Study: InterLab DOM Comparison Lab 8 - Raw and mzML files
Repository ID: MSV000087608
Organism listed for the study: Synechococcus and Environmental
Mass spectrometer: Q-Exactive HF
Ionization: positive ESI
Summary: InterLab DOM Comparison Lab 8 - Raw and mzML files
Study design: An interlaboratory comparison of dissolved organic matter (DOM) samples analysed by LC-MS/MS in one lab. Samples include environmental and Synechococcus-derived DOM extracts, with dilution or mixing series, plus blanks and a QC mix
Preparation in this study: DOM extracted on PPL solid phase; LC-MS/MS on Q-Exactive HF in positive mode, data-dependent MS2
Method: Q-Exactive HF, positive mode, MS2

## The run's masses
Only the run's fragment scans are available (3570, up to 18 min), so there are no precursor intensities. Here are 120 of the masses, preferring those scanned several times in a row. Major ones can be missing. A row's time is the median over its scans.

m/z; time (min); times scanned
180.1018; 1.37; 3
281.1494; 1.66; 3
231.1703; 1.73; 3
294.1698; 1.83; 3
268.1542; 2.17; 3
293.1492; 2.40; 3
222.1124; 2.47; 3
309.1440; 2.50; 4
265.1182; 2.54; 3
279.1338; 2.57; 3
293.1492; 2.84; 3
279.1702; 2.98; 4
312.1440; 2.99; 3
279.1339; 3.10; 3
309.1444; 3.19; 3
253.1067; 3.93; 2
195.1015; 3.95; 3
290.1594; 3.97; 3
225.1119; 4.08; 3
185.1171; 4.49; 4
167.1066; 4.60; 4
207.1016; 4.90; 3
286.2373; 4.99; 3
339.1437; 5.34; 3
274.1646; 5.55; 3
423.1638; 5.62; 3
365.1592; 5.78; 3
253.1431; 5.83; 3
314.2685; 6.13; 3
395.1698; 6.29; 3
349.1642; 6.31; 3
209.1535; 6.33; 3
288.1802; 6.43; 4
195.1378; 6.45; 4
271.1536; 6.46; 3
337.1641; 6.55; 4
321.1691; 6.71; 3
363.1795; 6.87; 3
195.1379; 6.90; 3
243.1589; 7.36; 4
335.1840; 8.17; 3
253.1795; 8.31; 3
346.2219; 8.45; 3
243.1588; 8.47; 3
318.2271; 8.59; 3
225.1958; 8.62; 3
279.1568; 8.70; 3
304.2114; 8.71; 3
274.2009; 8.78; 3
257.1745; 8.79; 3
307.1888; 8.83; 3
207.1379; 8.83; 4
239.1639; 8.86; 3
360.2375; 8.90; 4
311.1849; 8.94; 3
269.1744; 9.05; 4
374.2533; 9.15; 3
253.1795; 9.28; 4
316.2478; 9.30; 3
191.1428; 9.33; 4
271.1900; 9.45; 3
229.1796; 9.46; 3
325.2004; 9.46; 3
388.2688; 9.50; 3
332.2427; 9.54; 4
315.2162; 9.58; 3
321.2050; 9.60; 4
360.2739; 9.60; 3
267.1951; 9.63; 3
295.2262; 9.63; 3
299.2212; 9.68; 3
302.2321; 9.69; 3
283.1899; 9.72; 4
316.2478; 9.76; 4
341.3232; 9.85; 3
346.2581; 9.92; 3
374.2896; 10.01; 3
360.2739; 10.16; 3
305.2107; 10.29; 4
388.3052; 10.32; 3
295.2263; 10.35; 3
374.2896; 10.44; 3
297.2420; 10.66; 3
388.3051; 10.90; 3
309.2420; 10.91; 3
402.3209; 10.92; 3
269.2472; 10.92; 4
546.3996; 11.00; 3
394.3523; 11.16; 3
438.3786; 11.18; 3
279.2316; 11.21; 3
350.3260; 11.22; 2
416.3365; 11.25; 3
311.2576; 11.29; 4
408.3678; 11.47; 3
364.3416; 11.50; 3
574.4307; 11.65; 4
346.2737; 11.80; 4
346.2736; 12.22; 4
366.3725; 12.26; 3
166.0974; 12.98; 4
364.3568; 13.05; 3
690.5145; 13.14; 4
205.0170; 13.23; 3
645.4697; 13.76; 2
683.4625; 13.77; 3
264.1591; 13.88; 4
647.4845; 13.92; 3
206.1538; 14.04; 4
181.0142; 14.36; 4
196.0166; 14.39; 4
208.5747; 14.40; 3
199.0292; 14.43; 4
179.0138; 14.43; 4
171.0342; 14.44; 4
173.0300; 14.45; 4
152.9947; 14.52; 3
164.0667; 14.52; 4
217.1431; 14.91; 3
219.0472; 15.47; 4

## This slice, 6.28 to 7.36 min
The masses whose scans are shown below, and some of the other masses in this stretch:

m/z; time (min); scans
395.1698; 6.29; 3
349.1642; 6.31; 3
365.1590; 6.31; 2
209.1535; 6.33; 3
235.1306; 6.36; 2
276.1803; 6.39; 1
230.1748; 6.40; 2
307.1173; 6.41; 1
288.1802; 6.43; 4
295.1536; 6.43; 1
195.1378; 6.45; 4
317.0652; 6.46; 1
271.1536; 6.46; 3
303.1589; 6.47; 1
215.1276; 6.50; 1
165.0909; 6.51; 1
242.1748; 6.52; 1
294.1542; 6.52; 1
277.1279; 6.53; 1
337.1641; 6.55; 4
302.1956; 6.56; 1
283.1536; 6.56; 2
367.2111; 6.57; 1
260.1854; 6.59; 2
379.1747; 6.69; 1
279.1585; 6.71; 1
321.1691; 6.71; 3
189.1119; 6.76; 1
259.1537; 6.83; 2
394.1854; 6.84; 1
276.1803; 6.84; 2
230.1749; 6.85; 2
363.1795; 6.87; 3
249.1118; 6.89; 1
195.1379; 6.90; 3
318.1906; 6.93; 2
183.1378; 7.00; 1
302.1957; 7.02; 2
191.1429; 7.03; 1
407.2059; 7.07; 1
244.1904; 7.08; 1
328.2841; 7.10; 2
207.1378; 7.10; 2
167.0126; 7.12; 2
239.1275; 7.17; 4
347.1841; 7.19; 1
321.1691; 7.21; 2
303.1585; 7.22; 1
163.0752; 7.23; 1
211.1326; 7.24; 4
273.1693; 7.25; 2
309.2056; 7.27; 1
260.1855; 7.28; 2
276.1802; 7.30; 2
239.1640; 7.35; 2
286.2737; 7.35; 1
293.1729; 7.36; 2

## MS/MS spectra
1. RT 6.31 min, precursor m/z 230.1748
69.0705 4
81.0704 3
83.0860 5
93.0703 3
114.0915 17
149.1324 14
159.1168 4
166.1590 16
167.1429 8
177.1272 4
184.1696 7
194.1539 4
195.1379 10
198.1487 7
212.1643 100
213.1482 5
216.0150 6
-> Likely formula C12H23NO3 ([M+H]+, ion C12H24NO3+). Confidence 0.97. Class: Fatty Acyls.
Peak assignments: 83.0860 C6H11+ loss of C6H13NO3 | 114.0915 C6H12NO+ loss of C6H12O2 | 149.1324 C11H17+ | 166.1590 C11H20N+ loss of CH2O2 + H2O | 167.1429 C11H19O+ loss of CH5NO2 | 177.1272 C12H17O+ loss of 2 H2O + NH3 | 184.1696 C11H22NO+ loss of CH2O2 | 194.1539 C12H20NO+ loss of 2 H2O | 195.1379 C12H19O2+ loss of H2O + NH3 | 198.1487 C11H20NO2+ loss of CH4O | 212.1643 C12H22NO2+ loss of H2O | 213.1482 C12H21O3+ loss of NH3
Ranked candidates for C12H23NO3 [M+H]+: 12-amino-12-oxododecanoic acid, NC(=O)CCCCCCCCCCC(=O)O (in silico) 0.21 | other 0.79

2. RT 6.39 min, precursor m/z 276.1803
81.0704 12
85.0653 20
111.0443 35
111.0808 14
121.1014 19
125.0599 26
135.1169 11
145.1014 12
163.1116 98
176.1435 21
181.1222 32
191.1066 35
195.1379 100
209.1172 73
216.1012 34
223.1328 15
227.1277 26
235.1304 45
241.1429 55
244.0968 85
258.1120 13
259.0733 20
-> The ion is C13H26NO5+. Confidence 1.00.
Peak assignments: 81.0704 C6H9+ loss of C7H17NO5 | 85.0653 C5H9O+ loss of C8H17NO4 | 111.0443 C6H7O2+ | 111.0808 C7H11O+ loss of C6H15NO4 | 121.1014 C9H13+ | 125.0599 C7H9O2+ | 135.1169 C10H15+ | 145.1014 C11H13+ | 163.1116 C11H15O+ | 176.1435 C12H18N+ | 181.1222 C11H17O2+ | 191.1066 C12H15O2+ | 195.1379 C12H19O2+ | 209.1172 C12H17O3+ | 223.1328 C13H19O3+ loss of 2 H2O + NH3 | 227.1277 C12H19O4+ | 241.1429 C13H21O4+ loss of H2O + NH3

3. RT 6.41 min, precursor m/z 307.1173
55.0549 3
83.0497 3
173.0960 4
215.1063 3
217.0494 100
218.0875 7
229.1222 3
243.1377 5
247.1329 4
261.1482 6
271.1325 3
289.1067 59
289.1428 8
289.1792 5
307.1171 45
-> Likely formula C16H18O6 ([M+H]+, ion C16H19O6+). Confidence 0.88.
Peak assignments: 217.0494 C12H9O4+ loss of C4H10O2 | 289.1067 C16H17O5+ loss of H2O | 307.1171 precursor

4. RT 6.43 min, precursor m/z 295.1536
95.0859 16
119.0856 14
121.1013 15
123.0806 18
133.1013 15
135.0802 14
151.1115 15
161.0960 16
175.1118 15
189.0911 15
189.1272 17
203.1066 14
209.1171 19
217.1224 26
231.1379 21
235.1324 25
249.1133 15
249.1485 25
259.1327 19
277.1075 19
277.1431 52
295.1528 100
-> Likely formula C16H22O5 ([M+H]+, ion C16H23O5+). Confidence 0.86.
Peak assignments: 95.0859 C7H11+ | 119.0856 C9H11+ loss of C7H12O5 | 121.1013 C9H13+ loss of C7H10O5 | 123.0806 C8H11O+ loss of C8H12O4 | 133.1013 C10H13+ loss of C6H10O5 | 135.0802 C9H11O+ loss of C7H12O4 | 151.1115 C10H15O+ loss of C6H8O4 | 161.0960 C11H13O+ loss of C5H10O4 | 175.1118 C12H15O+ loss of C4H8O4 | 189.0911 C12H13O2+ loss of C4H10O3 | 189.1272 C13H17O+ loss of C3H6O4 | 203.1066 C13H15O2+ loss of C3H8O3 | 209.1171 C12H17O3+ loss of C4H6O2 | 217.1224 C14H17O2+ loss of C2H6O3 | 231.1379 C15H19O2+ loss of CH2O2 + H2O | 235.1324 C14H19O3+ loss of C2H4O2 | 249.1133 C14H17O4+ loss of C2H6O | 249.1485 C15H21O3+ loss of CH2O2 | 259.1327 C16H19O3+ loss of 2 H2O | 277.1431 C16H21O4+ loss of H2O | 295.1528 precursor

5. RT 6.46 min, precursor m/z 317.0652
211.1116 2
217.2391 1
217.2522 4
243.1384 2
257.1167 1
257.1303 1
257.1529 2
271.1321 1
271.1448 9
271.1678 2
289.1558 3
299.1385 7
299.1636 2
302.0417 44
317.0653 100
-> The ion is C16H13O7+. A better scan would help confirm this. Confidence 0.93.
Peak assignments: 302.0417 C15H10O7+• | 317.0653 precursor

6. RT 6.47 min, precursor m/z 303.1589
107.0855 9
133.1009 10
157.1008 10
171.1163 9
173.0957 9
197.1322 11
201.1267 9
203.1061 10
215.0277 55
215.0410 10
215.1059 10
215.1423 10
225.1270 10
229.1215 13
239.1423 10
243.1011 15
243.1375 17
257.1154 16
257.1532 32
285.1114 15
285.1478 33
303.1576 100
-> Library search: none. Formula: undetermined. Losses from the precursor: CH2O2 to 257.1532, C2H4O2 to 243.1375, CH2O2 + H2O to 239.1423, C6H10O4 to 157.1008. Small ions: 133.1009 C10H13+, 107.0855 C8H11+.

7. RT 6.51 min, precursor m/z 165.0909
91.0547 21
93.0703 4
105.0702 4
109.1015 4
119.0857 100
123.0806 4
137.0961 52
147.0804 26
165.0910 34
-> The ion is C10H13O2+. Confidence 1.00.
Peak assignments: 91.0547 C7H7+ loss of C3H6O2 | 93.0703 C7H9+ loss of C3H4O2 | 105.0702 C8H9+ loss of C2H4O2 | 119.0857 C9H11+ loss of CH2O2 | 137.0961 C9H13O+ loss of CO | 147.0804 C10H11O+ loss of H2O | 165.0910 precursor

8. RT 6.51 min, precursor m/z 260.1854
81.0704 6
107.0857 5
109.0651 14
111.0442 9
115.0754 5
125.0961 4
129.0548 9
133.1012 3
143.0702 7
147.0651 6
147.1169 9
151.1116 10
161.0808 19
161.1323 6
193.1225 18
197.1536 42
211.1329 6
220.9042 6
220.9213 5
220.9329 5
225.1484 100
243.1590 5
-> The ion is C13H26NO4+. Confidence 1.00.
Peak assignments: 81.0704 C6H9+ loss of C7H17NO4 | 107.0857 C8H11+ | 109.0651 C7H9O+ | 111.0442 C6H7O2+ | 115.0754 C6H11O2+ loss of C7H15NO2 | 129.0548 C6H9O3+ loss of C7H17NO | 143.0702 C7H11O3+ loss of C6H15NO | 147.0651 C6H11O4+ loss of C7H15N | 147.1169 C11H15+ | 151.1116 C10H15O+ | 161.0808 C7H13O4+ loss of C6H13N | 161.1323 C12H17+ | 193.1225 C12H17O2+ | 197.1536 C12H21O2+ loss of CH5NO2 | 211.1329 C12H19O3+ | 225.1484 C13H21O3+ loss of H2O + NH3 | 243.1590 C13H23O4+ loss of NH3

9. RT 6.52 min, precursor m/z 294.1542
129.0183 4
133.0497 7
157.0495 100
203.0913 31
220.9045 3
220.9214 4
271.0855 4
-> Likely Triethyl citrate, CCOC(=O)CC(O)(CC(=O)OCC)C(=O)OCC (C12H20O7, [M+NH4]+). Confidence 0.86. Class: Carboxylic acids and derivatives.
Peak assignments: 133.0497 C5H9O4+ loss of C7H15NO3 | 157.0495 C7H9O4+ | 203.0913 C9H15O5+ loss of C3H9NO2
Ranked candidates for C12H20O7 [M+NH4]+: Triethyl citrate, CCOC(=O)CC(O)(CC(=O)OCC)C(=O)OCC 0.86 | other 0.14

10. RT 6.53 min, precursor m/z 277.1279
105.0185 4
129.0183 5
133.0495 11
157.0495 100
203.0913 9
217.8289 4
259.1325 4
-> Appears at about the same time as scan 9, and together they fit one molecule, C12H20O7, as [M+NH4]+ there and [M+H]+ here. Putatively Triethyl citrate (C12H20O7, [M+H]+): CCOC(=O)CC(O)(CC(=O)OCC)C(=O)OCC Regioisomers cannot be ruled out by MS2. Compound class: Carboxylic acids and derivatives.
Peak assignments: 105.0185 C3H5O4+ loss of C9H16O3 | 129.0183 C5H5O4+ loss of C7H16O3 | 133.0495 C5H9O4+ loss of C7H12O3 | 157.0495 C7H9O4+ loss of C5H12O3 | 203.0913 C9H15O5+ loss of C3H6O2

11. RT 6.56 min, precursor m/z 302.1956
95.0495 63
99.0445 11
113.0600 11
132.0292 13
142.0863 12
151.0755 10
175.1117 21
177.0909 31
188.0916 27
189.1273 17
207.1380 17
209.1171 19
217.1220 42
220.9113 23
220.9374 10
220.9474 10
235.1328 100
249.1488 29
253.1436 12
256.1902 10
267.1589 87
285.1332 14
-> The ion is C15H28NO5+. Confidence 1.00.
Peak assignments: 95.0495 C6H7O+ | 99.0445 C5H7O2+ | 113.0600 C6H9O2+ loss of C9H19NO3 | 151.0755 C9H11O2+ | 175.1117 C12H15O+ | 188.0916 C8H14NO4+ loss of C7H14O | 189.1273 C13H17O+ | 207.1380 C13H19O2+ | 209.1171 C12H17O3+ | 217.1220 C14H17O2+ | 235.1328 C14H19O3+ | 249.1488 C15H21O3+ loss of 2 H2O + NH3 | 253.1436 C14H21O4+ | 256.1902 C14H26NO3+ loss of CH2O2 | 267.1589 C15H23O4+ loss of H2O + NH3

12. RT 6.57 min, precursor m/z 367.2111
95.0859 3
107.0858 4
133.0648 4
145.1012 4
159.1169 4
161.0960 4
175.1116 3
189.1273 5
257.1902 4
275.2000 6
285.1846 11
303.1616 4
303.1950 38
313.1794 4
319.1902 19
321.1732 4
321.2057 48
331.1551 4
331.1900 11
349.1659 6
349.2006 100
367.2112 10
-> Likely formula C20H30O6 ([M+H]+, ion C20H31O6+). Confidence 0.90.
Peak assignments: 107.0858 C8H11+ | 145.1012 C11H13+ | 159.1169 C12H15+ | 189.1273 C13H17O+ loss of C7H14O5 | 257.1902 C18H25O+ loss of C2H6O5 | 275.2000 C18H27O2+ loss of C2H4O4 | 285.1846 C19H25O2+ | 303.1950 C19H27O3+ loss of CH2O2 + H2O | 319.1902 C19H27O4+ loss of CH4O2 | 321.2057 C19H29O4+ loss of CH2O2 | 331.1900 C20H27O4+ loss of 2 H2O | 349.2006 C20H29O5+ loss of H2O | 367.2112 precursor

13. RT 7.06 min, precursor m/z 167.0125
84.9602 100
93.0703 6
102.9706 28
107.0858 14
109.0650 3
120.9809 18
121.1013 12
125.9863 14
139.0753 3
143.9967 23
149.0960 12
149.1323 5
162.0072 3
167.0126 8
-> Reads as inorganic or metal-containing ion. Confidence 0.80.

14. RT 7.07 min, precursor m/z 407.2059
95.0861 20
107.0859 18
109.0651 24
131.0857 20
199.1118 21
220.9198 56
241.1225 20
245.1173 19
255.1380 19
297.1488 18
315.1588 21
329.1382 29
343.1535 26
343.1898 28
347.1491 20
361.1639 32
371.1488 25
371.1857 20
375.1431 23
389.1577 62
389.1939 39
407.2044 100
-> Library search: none. Formula: undetermined. Losses from the precursor: 2 H2O to 371.1857, C2H6O to 361.1639, CH2O2 + H2O to 343.1898. Small ions: 131.0857 C10H11+, 109.0651 C7H9O+, 107.0859 C8H11+, 95.0861 C7H11+.

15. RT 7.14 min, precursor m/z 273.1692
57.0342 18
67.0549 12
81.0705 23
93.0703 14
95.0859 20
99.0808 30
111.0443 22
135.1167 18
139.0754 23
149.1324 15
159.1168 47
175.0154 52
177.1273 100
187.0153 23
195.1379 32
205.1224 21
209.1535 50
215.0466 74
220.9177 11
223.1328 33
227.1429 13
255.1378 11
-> Tentatively the lipid FA 13:2;O3 methyl ester (C14H24O5, [M+H]+). Confidence 0.54.
Peak assignments: 57.0342 C3H5O+ | 67.0549 C5H7+ | 81.0705 C6H9+ loss of C8H16O5 | 93.0703 C7H9+ loss of C7H16O5 | 95.0859 C7H11+ loss of C7H14O5 | 99.0808 C6H11O+ loss of C8H14O4 | 111.0443 C6H7O2+ loss of C8H18O3 | 135.1167 C10H15+ loss of C4H10O5 | 139.0754 C8H11O2+ loss of C6H14O3 | 149.1324 C11H17+ loss of C3H8O5 | 159.1168 C12H15+ | 177.1273 C12H17O+ | 195.1379 C12H19O2+ loss of C2H6O3 | 205.1224 C13H17O2+ | 209.1535 C13H21O2+ loss of CH2O2 + H2O | 223.1328 C13H19O3+

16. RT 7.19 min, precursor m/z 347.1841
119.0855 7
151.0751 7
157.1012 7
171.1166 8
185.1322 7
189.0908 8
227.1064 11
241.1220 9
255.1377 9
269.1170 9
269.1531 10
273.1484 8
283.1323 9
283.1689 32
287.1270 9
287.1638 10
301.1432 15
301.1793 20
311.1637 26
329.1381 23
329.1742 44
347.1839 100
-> Tentative composition C20H27O5+. Confidence 0.87.
Peak assignments: 119.0855 C9H11+ | 151.0751 C9H11O2+ loss of C11H16O3 | 157.1012 C12H13+ loss of C8H14O5 | 171.1166 C13H15+ loss of C7H12O5 | 185.1322 C14H17+ loss of C6H10O5 | 189.0908 C12H13O2+ loss of C8H14O3 | 227.1064 C15H15O2+ loss of C5H12O3 | 241.1220 C16H17O2+ loss of C4H10O3 | 255.1377 C17H19O2+ loss of C3H8O3 | 269.1170 C17H17O3+ | 269.1531 C18H21O2+ loss of C2H6O3 | 273.1484 C17H21O3+ loss of C3H6O2 | 283.1323 C18H19O3+ | 283.1689 C19H23O2+ loss of CH2O2 + H2O | 287.1638 C18H23O3+ loss of C2H4O2 | 301.1432 C18H21O4+ loss of C2H6O | 301.1793 C19H25O3+ loss of CH2O2 | 311.1637 C20H23O3+ loss of 2 H2O | 329.1742 C20H25O4+ loss of H2O | 347.1839 precursor

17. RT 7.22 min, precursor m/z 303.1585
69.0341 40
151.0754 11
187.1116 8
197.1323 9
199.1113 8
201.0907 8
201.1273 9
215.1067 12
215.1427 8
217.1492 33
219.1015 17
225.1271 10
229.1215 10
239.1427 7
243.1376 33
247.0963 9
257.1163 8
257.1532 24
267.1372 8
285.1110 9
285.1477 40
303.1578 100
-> The ion is C18H23O4+. Confidence 1.00.
Peak assignments: 69.0341 C4H5O+ | 151.0754 C9H11O2+ loss of C9H12O2 | 187.1116 C13H15O+ loss of C5H8O3 | 197.1323 C15H17+ loss of C3H6O4 | 199.1113 C14H15O+ loss of C4H8O3 | 201.0907 C13H13O2+ loss of C5H10O2 | 201.1273 C14H17O+ loss of C4H6O3 | 215.1067 C14H15O2+ loss of C4H8O2 | 215.1427 C15H19O+ loss of C3H4O3 | 219.1015 C13H15O3+ loss of C5H8O | 225.1271 C16H17O+ loss of C2H6O3 | 239.1427 C17H19O+ loss of CH2O2 + H2O | 243.1376 C16H19O2+ loss of C2H4O2 | 247.0963 C14H15O4+ loss of C4H8 | 257.1532 C17H21O2+ loss of CH2O2 | 303.1578 precursor

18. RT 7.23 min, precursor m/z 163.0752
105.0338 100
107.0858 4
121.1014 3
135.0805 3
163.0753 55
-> The ion is C10H11O2+. Confidence 1.00.
Peak assignments: 105.0338 C7H5O+ loss of C3H6O | 107.0858 C8H11+ loss of C2O2 | 163.0753 precursor

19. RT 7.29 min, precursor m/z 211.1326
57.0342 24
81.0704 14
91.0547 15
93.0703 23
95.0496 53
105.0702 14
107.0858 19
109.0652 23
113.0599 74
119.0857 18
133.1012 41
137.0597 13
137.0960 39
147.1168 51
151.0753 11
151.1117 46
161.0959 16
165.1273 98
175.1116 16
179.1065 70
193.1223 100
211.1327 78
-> The ion is C12H19O3+. Confidence 1.00.
Peak assignments: 57.0342 C3H5O+ loss of C9H14O2 | 81.0704 C6H9+ loss of C6H10O3 | 91.0547 C7H7+ loss of C5H12O3 | 93.0703 C7H9+ loss of C5H10O3 | 95.0496 C6H7O+ loss of C6H12O2 | 105.0702 C8H9+ loss of C4H10O3 | 107.0858 C8H11+ loss of C4H8O3 | 109.0652 C7H9O+ loss of C5H10O2 | 113.0599 C6H9O2+ loss of C6H10O | 119.0857 C9H11+ loss of C3H8O3 | 133.1012 C10H13+ loss of C2H6O3 | 137.0597 C8H9O2+ loss of C4H10O | 137.0960 C9H13O+ loss of C3H6O2 | 147.1168 C11H15+ loss of CH2O2 + H2O | 151.0753 C9H11O2+ loss of C3H8O | 151.1117 C10H15O+ loss of C2H4O2 | 161.0959 C11H13O+ | 165.1273 C11H17O+ loss of CH2O2 | 175.1116 C12H15O+ loss of 2 H2O | 179.1065 C11H15O2+ loss of CH4O | 193.1223 C12H17O2+ loss of H2O | 211.1327 precursor

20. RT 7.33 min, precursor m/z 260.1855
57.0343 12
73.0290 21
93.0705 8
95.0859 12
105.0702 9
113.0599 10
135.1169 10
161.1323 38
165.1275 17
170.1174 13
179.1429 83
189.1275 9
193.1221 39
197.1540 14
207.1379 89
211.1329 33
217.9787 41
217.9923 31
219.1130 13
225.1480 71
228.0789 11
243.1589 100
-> Likely formula C13H22O4 ([M+NH4]+, ion C13H26NO4+). Confidence 0.93.
Peak assignments: 57.0343 C3H5O+ | 73.0290 C3H5O2+ loss of C10H21NO2 | 93.0705 C7H9+ | 95.0859 C7H11+ loss of C6H15NO4 | 105.0702 C8H9+ | 113.0599 C6H9O2+ loss of C7H17NO2 | 135.1169 C10H15+ | 161.1323 C12H17+ | 165.1275 C11H17O+ | 170.1174 C9H16NO2+ loss of C4H10O2 | 179.1429 C12H19O+ | 189.1275 C13H17O+ | 193.1221 C12H17O2+ | 197.1540 C12H21O2+ loss of CH5NO2 | 207.1379 C13H19O2+ loss of 2 H2O + NH3 | 211.1329 C12H19O3+ | 225.1480 C13H21O3+ loss of H2O + NH3 | 243.1589 C13H23O4+ loss of NH3

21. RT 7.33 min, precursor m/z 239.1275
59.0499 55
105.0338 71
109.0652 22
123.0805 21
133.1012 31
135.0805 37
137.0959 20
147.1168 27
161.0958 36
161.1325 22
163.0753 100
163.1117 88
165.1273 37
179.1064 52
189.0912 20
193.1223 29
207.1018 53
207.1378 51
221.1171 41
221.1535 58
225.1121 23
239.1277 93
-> Likely formula C13H18O4 ([M+H]+, ion C13H19O4+). Confidence 0.80.
Peak assignments: 59.0499 C3H7O+ loss of C10H12O3 | 105.0338 C7H5O+ loss of C6H14O3 | 109.0652 C7H9O+ loss of C6H10O3 | 123.0805 C8H11O+ loss of C5H8O3 | 133.1012 C10H13+ loss of C3H6O4 | 135.0805 C9H11O+ loss of C4H8O3 | 137.0959 C9H13O+ loss of C4H6O3 | 147.1168 C11H15+ loss of C2H4O4 | 161.0958 C11H13O+ loss of C2H6O3 | 161.1325 C12H17+ loss of CH2O4 | 163.0753 C10H11O2+ loss of C3H8O2 | 163.1117 C11H15O+ loss of C2H4O3 | 165.1273 C11H17O+ loss of C2H2O3 | 179.1064 C11H15O2+ loss of C2H4O2 | 189.0912 C12H13O2+ | 193.1223 C12H17O2+ loss of CH2O2 | 207.1018 C12H15O3+ loss of CH4O | 221.1171 C13H17O3+ loss of H2O | 225.1121 C12H17O4+ loss of CH2 | 239.1277 precursor

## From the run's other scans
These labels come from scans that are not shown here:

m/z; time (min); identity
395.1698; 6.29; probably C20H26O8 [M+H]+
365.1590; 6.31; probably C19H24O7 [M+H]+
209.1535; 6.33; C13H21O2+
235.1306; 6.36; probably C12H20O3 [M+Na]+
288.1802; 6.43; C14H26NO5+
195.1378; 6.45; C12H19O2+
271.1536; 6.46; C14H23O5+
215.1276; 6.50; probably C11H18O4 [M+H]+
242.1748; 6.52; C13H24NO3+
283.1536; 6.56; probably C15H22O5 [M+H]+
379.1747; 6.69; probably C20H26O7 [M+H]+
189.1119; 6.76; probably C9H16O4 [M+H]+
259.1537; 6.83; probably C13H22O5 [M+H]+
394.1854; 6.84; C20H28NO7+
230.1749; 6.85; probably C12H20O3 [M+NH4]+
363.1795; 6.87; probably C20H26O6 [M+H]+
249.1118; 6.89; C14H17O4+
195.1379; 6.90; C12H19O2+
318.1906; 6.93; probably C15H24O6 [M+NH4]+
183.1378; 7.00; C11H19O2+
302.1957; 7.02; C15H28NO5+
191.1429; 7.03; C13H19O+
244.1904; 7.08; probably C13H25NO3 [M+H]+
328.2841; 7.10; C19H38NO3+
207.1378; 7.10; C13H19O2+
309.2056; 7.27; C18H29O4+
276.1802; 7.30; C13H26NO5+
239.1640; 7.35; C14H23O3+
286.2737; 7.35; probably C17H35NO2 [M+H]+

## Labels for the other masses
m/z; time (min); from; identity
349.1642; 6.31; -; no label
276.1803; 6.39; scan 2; C13H26NO5+
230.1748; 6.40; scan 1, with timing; probably [M+NH4]+ of the molecule that gives 235.1306 (C12H20O3)
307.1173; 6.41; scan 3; probably C16H18O6 [M+H]+
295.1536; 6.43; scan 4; probably C16H22O5 [M+H]+
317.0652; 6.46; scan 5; probably C16H13O7+
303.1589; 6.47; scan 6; no label
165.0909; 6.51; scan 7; C10H13O2+
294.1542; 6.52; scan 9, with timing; probably [M+NH4]+ of the molecule that gives 277.1279 (putatively Triethyl citrate), usually a lab contaminant
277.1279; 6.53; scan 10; putatively Triethyl citrate, C12H20O7 [M+H]+, usually a lab contaminant
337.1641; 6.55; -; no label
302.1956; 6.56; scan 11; C15H28NO5+
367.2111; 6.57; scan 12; probably C20H30O6 [M+H]+
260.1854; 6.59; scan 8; C13H26NO4+
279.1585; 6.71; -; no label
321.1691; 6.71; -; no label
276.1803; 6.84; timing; probably [M+NH4]+ of the molecule that gives 259.1537 (C13H22O5)
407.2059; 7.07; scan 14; no label
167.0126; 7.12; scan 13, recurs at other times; probably an inorganic or metal-containing ion (perhaps background, or a peak's tail)
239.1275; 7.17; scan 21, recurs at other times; probably C13H18O4 [M+H]+ (perhaps background, or a peak's tail)
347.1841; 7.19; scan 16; tentatively C20H27O5+
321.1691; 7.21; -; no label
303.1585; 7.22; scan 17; C18H23O4+
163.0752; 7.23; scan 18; C10H11O2+
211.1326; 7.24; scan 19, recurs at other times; C12H19O3+ (perhaps background, or a peak's tail)
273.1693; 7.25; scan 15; tentatively FA 13:2;O3 methyl ester, C14H24O5 [M+H]+
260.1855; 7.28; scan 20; probably C13H22O4 [M+NH4]+
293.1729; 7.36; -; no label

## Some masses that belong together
- At 6.36 min, 2 masses probably come from one molecule, C12H20O3: 235.1306 [M+Na]+ and 230.1748 [M+NH4]+.
- At 6.53 min, 2 masses probably come from one molecule, putatively Triethyl citrate (C12H20O7), usually a lab contaminant: 277.1279 [M+H]+ and 294.1542 [M+NH4]+.
- At 6.83 min, 2 masses probably come from one molecule, C13H22O5: 259.1537 [M+H]+ and 276.1803 [M+NH4]+.